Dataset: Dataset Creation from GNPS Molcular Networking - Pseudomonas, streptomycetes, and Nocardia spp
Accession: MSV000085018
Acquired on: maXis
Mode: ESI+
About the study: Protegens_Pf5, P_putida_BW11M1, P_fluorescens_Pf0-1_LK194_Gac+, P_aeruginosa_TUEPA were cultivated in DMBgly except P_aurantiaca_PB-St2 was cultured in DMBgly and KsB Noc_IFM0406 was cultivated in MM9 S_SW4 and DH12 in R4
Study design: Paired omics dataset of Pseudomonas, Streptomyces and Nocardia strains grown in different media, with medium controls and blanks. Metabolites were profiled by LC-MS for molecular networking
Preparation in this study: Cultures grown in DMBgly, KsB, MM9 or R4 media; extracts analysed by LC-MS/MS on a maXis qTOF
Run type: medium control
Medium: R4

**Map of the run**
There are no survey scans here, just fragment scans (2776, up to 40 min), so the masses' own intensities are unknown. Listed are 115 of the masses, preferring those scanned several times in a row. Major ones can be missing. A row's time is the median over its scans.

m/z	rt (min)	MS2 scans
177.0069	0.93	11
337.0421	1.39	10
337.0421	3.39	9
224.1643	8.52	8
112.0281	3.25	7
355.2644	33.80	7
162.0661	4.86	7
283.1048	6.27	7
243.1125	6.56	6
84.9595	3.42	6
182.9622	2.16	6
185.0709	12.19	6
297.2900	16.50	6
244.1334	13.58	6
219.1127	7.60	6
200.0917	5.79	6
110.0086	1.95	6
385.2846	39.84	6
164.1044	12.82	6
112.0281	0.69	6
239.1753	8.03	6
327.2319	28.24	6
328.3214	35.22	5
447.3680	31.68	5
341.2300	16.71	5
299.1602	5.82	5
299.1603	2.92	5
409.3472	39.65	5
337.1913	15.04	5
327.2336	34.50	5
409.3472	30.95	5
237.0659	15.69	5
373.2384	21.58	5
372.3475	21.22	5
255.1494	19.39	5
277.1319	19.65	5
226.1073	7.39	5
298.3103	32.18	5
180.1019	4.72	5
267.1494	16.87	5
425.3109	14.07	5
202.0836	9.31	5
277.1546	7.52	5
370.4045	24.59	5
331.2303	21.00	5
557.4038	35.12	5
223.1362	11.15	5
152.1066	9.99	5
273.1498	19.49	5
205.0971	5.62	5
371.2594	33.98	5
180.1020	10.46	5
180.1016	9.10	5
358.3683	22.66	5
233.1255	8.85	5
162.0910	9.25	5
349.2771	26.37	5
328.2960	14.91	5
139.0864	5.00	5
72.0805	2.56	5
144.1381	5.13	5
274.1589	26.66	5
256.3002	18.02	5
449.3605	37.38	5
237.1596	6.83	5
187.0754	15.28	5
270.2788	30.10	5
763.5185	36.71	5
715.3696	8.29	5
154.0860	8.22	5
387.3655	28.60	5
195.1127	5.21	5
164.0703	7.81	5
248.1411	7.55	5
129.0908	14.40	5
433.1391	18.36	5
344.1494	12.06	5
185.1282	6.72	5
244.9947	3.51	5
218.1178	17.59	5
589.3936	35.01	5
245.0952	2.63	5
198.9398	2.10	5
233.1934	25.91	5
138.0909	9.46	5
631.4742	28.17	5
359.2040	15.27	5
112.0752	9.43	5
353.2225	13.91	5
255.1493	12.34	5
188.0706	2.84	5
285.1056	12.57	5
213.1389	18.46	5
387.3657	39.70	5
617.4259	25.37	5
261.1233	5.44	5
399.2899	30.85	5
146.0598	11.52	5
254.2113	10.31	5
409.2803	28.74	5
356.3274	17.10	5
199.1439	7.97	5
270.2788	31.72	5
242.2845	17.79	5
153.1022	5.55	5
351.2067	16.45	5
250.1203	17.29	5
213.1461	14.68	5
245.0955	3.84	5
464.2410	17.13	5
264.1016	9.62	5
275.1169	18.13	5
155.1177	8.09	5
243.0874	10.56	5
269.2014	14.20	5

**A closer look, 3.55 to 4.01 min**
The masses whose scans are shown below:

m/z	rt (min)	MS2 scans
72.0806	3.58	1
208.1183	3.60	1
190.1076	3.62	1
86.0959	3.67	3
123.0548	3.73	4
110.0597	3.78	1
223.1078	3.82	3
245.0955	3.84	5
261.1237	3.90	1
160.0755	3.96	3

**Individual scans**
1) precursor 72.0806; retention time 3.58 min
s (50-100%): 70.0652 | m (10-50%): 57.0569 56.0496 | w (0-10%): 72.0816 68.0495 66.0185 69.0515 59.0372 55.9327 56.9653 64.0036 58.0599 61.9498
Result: Composition C4H10N+; not identified further. May be an in-source fragment.

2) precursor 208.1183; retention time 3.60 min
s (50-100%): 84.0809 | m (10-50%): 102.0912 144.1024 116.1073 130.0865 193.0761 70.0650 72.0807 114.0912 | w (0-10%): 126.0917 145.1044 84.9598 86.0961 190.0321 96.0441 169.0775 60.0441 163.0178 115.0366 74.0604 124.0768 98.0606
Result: Losses from the precursor: CH2O2 + H2O to 144.1024. Likely formula C8H17NO5 ([M+H]+, ion C8H18NO5+). Estimated probability 0.72.

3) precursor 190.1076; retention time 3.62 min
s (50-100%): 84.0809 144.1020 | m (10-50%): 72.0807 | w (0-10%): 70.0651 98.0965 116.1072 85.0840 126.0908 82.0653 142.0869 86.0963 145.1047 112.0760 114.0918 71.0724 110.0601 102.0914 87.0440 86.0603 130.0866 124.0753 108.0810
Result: Composition C8H16NO4+; not identified further. Estimated probability 0.99. Class: Carboxylic acids and derivatives.

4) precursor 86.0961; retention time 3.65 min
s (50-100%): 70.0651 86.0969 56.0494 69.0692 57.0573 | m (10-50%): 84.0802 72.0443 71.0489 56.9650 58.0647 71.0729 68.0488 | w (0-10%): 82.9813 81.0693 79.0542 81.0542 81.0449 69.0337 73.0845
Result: Fragment formulas: 70.0651 C4H8N+, 69.0692 C5H9+, 58.0647 C3H8N+, 56.0494 C3H6N+. Likely formula C5H11N ([M+H]+, ion C5H12N+). Estimated probability 0.96.
Possible structures for C5H11N [M+H]+ (probability):
- 10% Piperidine, C1CCNCC1
- 90% none of these

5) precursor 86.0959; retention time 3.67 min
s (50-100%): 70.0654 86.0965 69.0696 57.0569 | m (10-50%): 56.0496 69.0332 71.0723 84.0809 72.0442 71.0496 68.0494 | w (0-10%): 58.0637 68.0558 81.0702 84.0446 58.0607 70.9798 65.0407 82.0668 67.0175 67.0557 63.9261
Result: Fragment formulas: 70.0654 C4H8N+, 69.0696 C5H9+, 56.0496 C3H6N+. Likely formula C5H11N ([M+H]+, ion C5H12N+). Estimated probability 0.98.
Possible structures for C5H11N [M+H]+ (probability):
- 10% Piperidine, C1CCNCC1
- 90% none of these

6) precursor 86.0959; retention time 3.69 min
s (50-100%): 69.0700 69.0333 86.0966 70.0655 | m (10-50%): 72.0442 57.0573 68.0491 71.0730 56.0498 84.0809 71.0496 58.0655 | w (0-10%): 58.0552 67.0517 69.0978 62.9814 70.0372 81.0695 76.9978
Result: Likely formula C5H11N ([M+H]+, ion C5H12N+). Estimated probability 0.97.
Possible structures for C5H11N [M+H]+ (probability):
- 10% Piperidine, C1CCNCC1
- 90% none of these

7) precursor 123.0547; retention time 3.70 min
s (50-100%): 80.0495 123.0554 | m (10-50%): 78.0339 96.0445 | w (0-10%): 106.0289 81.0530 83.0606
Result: Assigned ions: 80.0495 C5H6N+, 78.0339 C5H4N+. Best structure, with high confidence: Nicotinamide, NC(=O)c1cccnc1 (C6H6N2O, [M+H]+). Estimated probability 0.91. Class: Pyridines and derivatives.
Possible structures for C6H6N2O [M+H]+ (probability):
- 91% Nicotinamide, NC(=O)c1cccnc1
- 9% none of these

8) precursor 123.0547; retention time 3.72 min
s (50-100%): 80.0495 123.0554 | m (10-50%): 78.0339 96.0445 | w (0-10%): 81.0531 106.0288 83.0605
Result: Fragments: 80.0495 C5H6N+, 78.0339 C5H4N+. Best structure, with high confidence: Nicotinamide, NC(=O)c1cccnc1 (C6H6N2O, [M+H]+). Estimated probability 0.91. Class: Pyridines and derivatives.
Possible structures for C6H6N2O [M+H]+ (probability):
- 91% Nicotinamide, NC(=O)c1cccnc1
- 9% none of these

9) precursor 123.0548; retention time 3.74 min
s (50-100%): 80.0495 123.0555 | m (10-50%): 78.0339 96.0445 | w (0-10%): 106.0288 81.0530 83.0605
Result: Best structure, with high confidence: Nicotinamide, NC(=O)c1cccnc1 (C6H6N2O, [M+H]+). Estimated probability 0.91. Class: Pyridines and derivatives.
Possible structures for C6H6N2O [M+H]+ (probability):
- 91% Nicotinamide, NC(=O)c1cccnc1
- 9% none of these

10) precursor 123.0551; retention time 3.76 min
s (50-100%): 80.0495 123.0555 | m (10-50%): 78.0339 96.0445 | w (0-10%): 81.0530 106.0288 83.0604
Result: Best structure, with high confidence: Nicotinamide, NC(=O)c1cccnc1 (C6H6N2O, [M+H]+). Estimated probability 0.91. Class: Pyridines and derivatives.
Possible structures for C6H6N2O [M+H]+ (probability):
- 91% Nicotinamide, NC(=O)c1cccnc1
- 9% none of these

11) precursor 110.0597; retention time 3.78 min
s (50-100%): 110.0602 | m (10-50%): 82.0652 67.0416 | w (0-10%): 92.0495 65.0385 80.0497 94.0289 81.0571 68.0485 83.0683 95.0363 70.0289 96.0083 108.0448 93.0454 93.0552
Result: Likely formula C6H7NO ([M+H]+, ion C6H8NO+). Estimated probability 0.95. Class: Pyridines and derivatives.
Possible structures for C6H7NO [M+H]+ (probability):
- 16% 3-Hydroxy-2-methylpyridine, Cc1ncccc1O
- 4% 6-Methyl-3-hydroxypyridine, Cc1ccc(O)cn1
- 80% none of these

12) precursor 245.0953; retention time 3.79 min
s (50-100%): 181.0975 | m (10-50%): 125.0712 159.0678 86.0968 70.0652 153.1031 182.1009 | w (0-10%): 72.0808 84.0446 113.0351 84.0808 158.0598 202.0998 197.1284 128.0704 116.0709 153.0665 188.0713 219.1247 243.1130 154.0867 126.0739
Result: Likely formula C10H16N2O3S ([M+H]+, ion C10H17N2O3S+). Estimated probability 0.91. Class: Carboxylic acids and derivatives.
Possible structures for C10H16N2O3S [M+H]+ (probability):
- 42% Cyclo(L-Pro-OMet), C[S+]([O-])CCC1NC(=O)C2CCCN2C1=O
- 58% none of these

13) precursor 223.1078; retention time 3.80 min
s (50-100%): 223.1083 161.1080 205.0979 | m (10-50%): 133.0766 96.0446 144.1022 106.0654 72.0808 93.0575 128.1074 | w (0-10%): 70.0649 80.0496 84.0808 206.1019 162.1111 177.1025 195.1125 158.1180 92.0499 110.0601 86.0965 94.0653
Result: Losses from the precursor: H2O to 205.0979, CO to 195.1125, CH2O2 to 177.1025. Tentative composition C11H15N2O3+. This spectrum alone may not be enough to confirm it. Estimated probability 0.82.

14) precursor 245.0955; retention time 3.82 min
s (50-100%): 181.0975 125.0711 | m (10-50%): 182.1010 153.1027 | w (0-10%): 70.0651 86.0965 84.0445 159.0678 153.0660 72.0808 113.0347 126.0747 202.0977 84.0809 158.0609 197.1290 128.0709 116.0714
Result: Likely formula C10H16N2O3S ([M+H]+, ion C10H17N2O3S+). Estimated probability 0.96. Class: Carboxylic acids and derivatives.
Possible structures for C10H16N2O3S [M+H]+ (probability):
- 45% Cyclo(L-Pro-OMet), C[S+]([O-])CCC1NC(=O)C2CCCN2C1=O
- 55% none of these

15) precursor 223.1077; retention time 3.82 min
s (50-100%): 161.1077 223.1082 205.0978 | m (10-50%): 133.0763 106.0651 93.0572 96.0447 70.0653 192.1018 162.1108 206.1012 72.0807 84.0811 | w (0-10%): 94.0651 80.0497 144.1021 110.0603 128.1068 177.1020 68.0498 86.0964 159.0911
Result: Likely formula C11H14N2O3 ([M+H]+, ion C11H15N2O3+). Estimated probability 0.92.

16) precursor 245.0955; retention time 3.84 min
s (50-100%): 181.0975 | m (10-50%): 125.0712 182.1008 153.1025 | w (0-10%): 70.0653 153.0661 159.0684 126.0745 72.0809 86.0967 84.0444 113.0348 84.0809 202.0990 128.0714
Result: Assigned product ions: 181.0975 C9H13N2O2+, 153.1025 C8H13N2O+, 125.0712 C6H9N2O+, 70.0653 C4H8N+. Likely formula C10H16N2O3S ([M+H]+, ion C10H17N2O3S+). Estimated probability 0.97. Class: Carboxylic acids and derivatives.
Possible structures for C10H16N2O3S [M+H]+ (probability):
- 45% Cyclo(L-Pro-OMet), C[S+]([O-])CCC1NC(=O)C2CCCN2C1=O
- 55% none of these

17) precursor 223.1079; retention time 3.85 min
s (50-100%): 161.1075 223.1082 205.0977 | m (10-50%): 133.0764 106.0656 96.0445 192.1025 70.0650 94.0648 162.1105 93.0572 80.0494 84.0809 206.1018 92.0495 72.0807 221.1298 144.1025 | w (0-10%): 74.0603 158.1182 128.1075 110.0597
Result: Likely formula C11H14N2O3 ([M+H]+, ion C11H15N2O3+). Estimated probability 0.90.

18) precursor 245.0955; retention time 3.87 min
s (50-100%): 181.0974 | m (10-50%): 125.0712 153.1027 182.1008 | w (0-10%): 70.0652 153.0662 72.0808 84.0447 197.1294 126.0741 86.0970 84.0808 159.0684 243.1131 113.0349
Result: Likely formula C10H16N2O3S ([M+H]+, ion C10H17N2O3S+). Estimated probability 0.97. Class: Carboxylic acids and derivatives.
Possible structures for C10H16N2O3S [M+H]+ (probability):
- 45% Cyclo(L-Pro-OMet), C[S+]([O-])CCC1NC(=O)C2CCCN2C1=O
- 55% none of these

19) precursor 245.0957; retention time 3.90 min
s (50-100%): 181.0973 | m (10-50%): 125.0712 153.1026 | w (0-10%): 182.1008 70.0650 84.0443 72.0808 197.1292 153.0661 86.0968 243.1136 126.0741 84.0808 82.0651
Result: Assigned ions: 181.0973 C9H13N2O2+, 153.1026 C8H13N2O+, 125.0712 C6H9N2O+, 84.0443 C4H6NO+, 72.0808 C4H10N+, 70.0650 C4H8N+. Likely formula C10H16N2O3S ([M+H]+, ion C10H17N2O3S+). Estimated probability 0.92.
Possible structures for C10H16N2O3S [M+H]+ (probability):
- 49% Cyclo(L-Pro-OMet), C[S+]([O-])CCC1NC(=O)C2CCCN2C1=O
- 51% none of these

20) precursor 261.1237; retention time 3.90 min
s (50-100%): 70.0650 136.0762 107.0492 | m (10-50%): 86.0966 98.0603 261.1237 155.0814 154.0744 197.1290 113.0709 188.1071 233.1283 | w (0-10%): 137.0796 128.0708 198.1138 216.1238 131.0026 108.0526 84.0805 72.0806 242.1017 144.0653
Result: Characteristic ions: 136.0762 tyrosine immonium, 107.0492 hydroxybenzyl, 70.0650 pyrrolinium (proline/pyrrolidine immonium). C14H16N2O3, [M+H]+: cyclo(tyrosyl-prolyl) or an isomer (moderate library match). C1(=O)C(Cc2ccc(O)cc2)NC(=O)C2CCCN12. Belongs to Organic acids and derivatives > Carboxylic acids and derivatives.

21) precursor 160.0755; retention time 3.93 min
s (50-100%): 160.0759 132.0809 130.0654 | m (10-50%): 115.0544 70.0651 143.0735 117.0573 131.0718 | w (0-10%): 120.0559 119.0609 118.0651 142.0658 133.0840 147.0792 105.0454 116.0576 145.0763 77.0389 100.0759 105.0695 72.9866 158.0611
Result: Losses from the precursor: CO to 132.0809, CH2O to 130.0654, C2H2O to 118.0651, CH3NO to 115.0544. Assigned ions: 132.0809 C9H10N+, 130.0654 C9H8N+. [M+H]+ of C10H9NO; a weak lead is quinolin-4-ylmethanol, OCc1ccnc2ccccc12 or something close to it. Estimated probability 0.52. Class: Quinolines and derivatives.
Possible structures for C10H9NO [M+H]+ (probability):
- 43% quinolin-4-ylmethanol, OCc1ccnc2ccccc12
- 57% none of these

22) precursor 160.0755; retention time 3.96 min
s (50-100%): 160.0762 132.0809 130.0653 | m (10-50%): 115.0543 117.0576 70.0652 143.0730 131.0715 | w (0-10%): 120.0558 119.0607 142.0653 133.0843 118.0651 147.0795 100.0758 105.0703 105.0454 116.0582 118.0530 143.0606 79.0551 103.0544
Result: Losses from the precursor: H2O to 142.0653, CO to 132.0809, CH2O to 130.0653, CH3NO to 115.0543. Assigned product ions: 132.0809 C9H10N+, 130.0653 C9H8N+. [M+H]+ of C10H9NO; a weak lead is quinolin-4-ylmethanol, OCc1ccnc2ccccc12 or something close to it. Estimated probability 0.52. Class: Quinolines and derivatives.
Possible structures for C10H9NO [M+H]+ (probability):
- 43% quinolin-4-ylmethanol, OCc1ccnc2ccccc12
- 57% none of these

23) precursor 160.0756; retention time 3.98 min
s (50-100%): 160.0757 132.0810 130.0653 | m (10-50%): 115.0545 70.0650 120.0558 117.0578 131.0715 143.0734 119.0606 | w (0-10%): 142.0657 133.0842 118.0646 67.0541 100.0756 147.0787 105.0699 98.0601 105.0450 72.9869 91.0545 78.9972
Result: Losses from the precursor: H2O to 142.0657, CO to 132.0810, CH2O to 130.0653, CH3NO to 115.0545. [M+H]+ of C10H9NO; a weak lead is quinolin-4-ylmethanol, OCc1ccnc2ccccc12 or something close to it. Estimated probability 0.52. Class: Quinolines and derivatives.
Possible structures for C10H9NO [M+H]+ (probability):
- 42% quinolin-4-ylmethanol, OCc1ccnc2ccccc12
- 58% none of these

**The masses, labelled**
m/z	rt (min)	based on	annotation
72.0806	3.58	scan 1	probably C4H10N+
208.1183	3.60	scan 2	probably C8H17NO5 [M+H]+
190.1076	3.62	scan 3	C8H16NO4+
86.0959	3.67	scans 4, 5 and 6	probably C5H11N [M+H]+
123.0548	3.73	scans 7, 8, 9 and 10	Nicotinamide, C6H6N2O [M+H]+
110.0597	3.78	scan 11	probably C6H7NO [M+H]+
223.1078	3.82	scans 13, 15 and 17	probably C11H14N2O3 [M+H]+
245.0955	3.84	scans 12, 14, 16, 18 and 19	probably C10H16N2O3S [M+H]+
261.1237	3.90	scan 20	tentatively cyclo(tyrosyl-prolyl) or an isomer, C14H16N2O3 [M+H]+
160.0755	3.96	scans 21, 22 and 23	tentatively quinolin-4-ylmethanol or an isomer, C10H9NO [M+H]+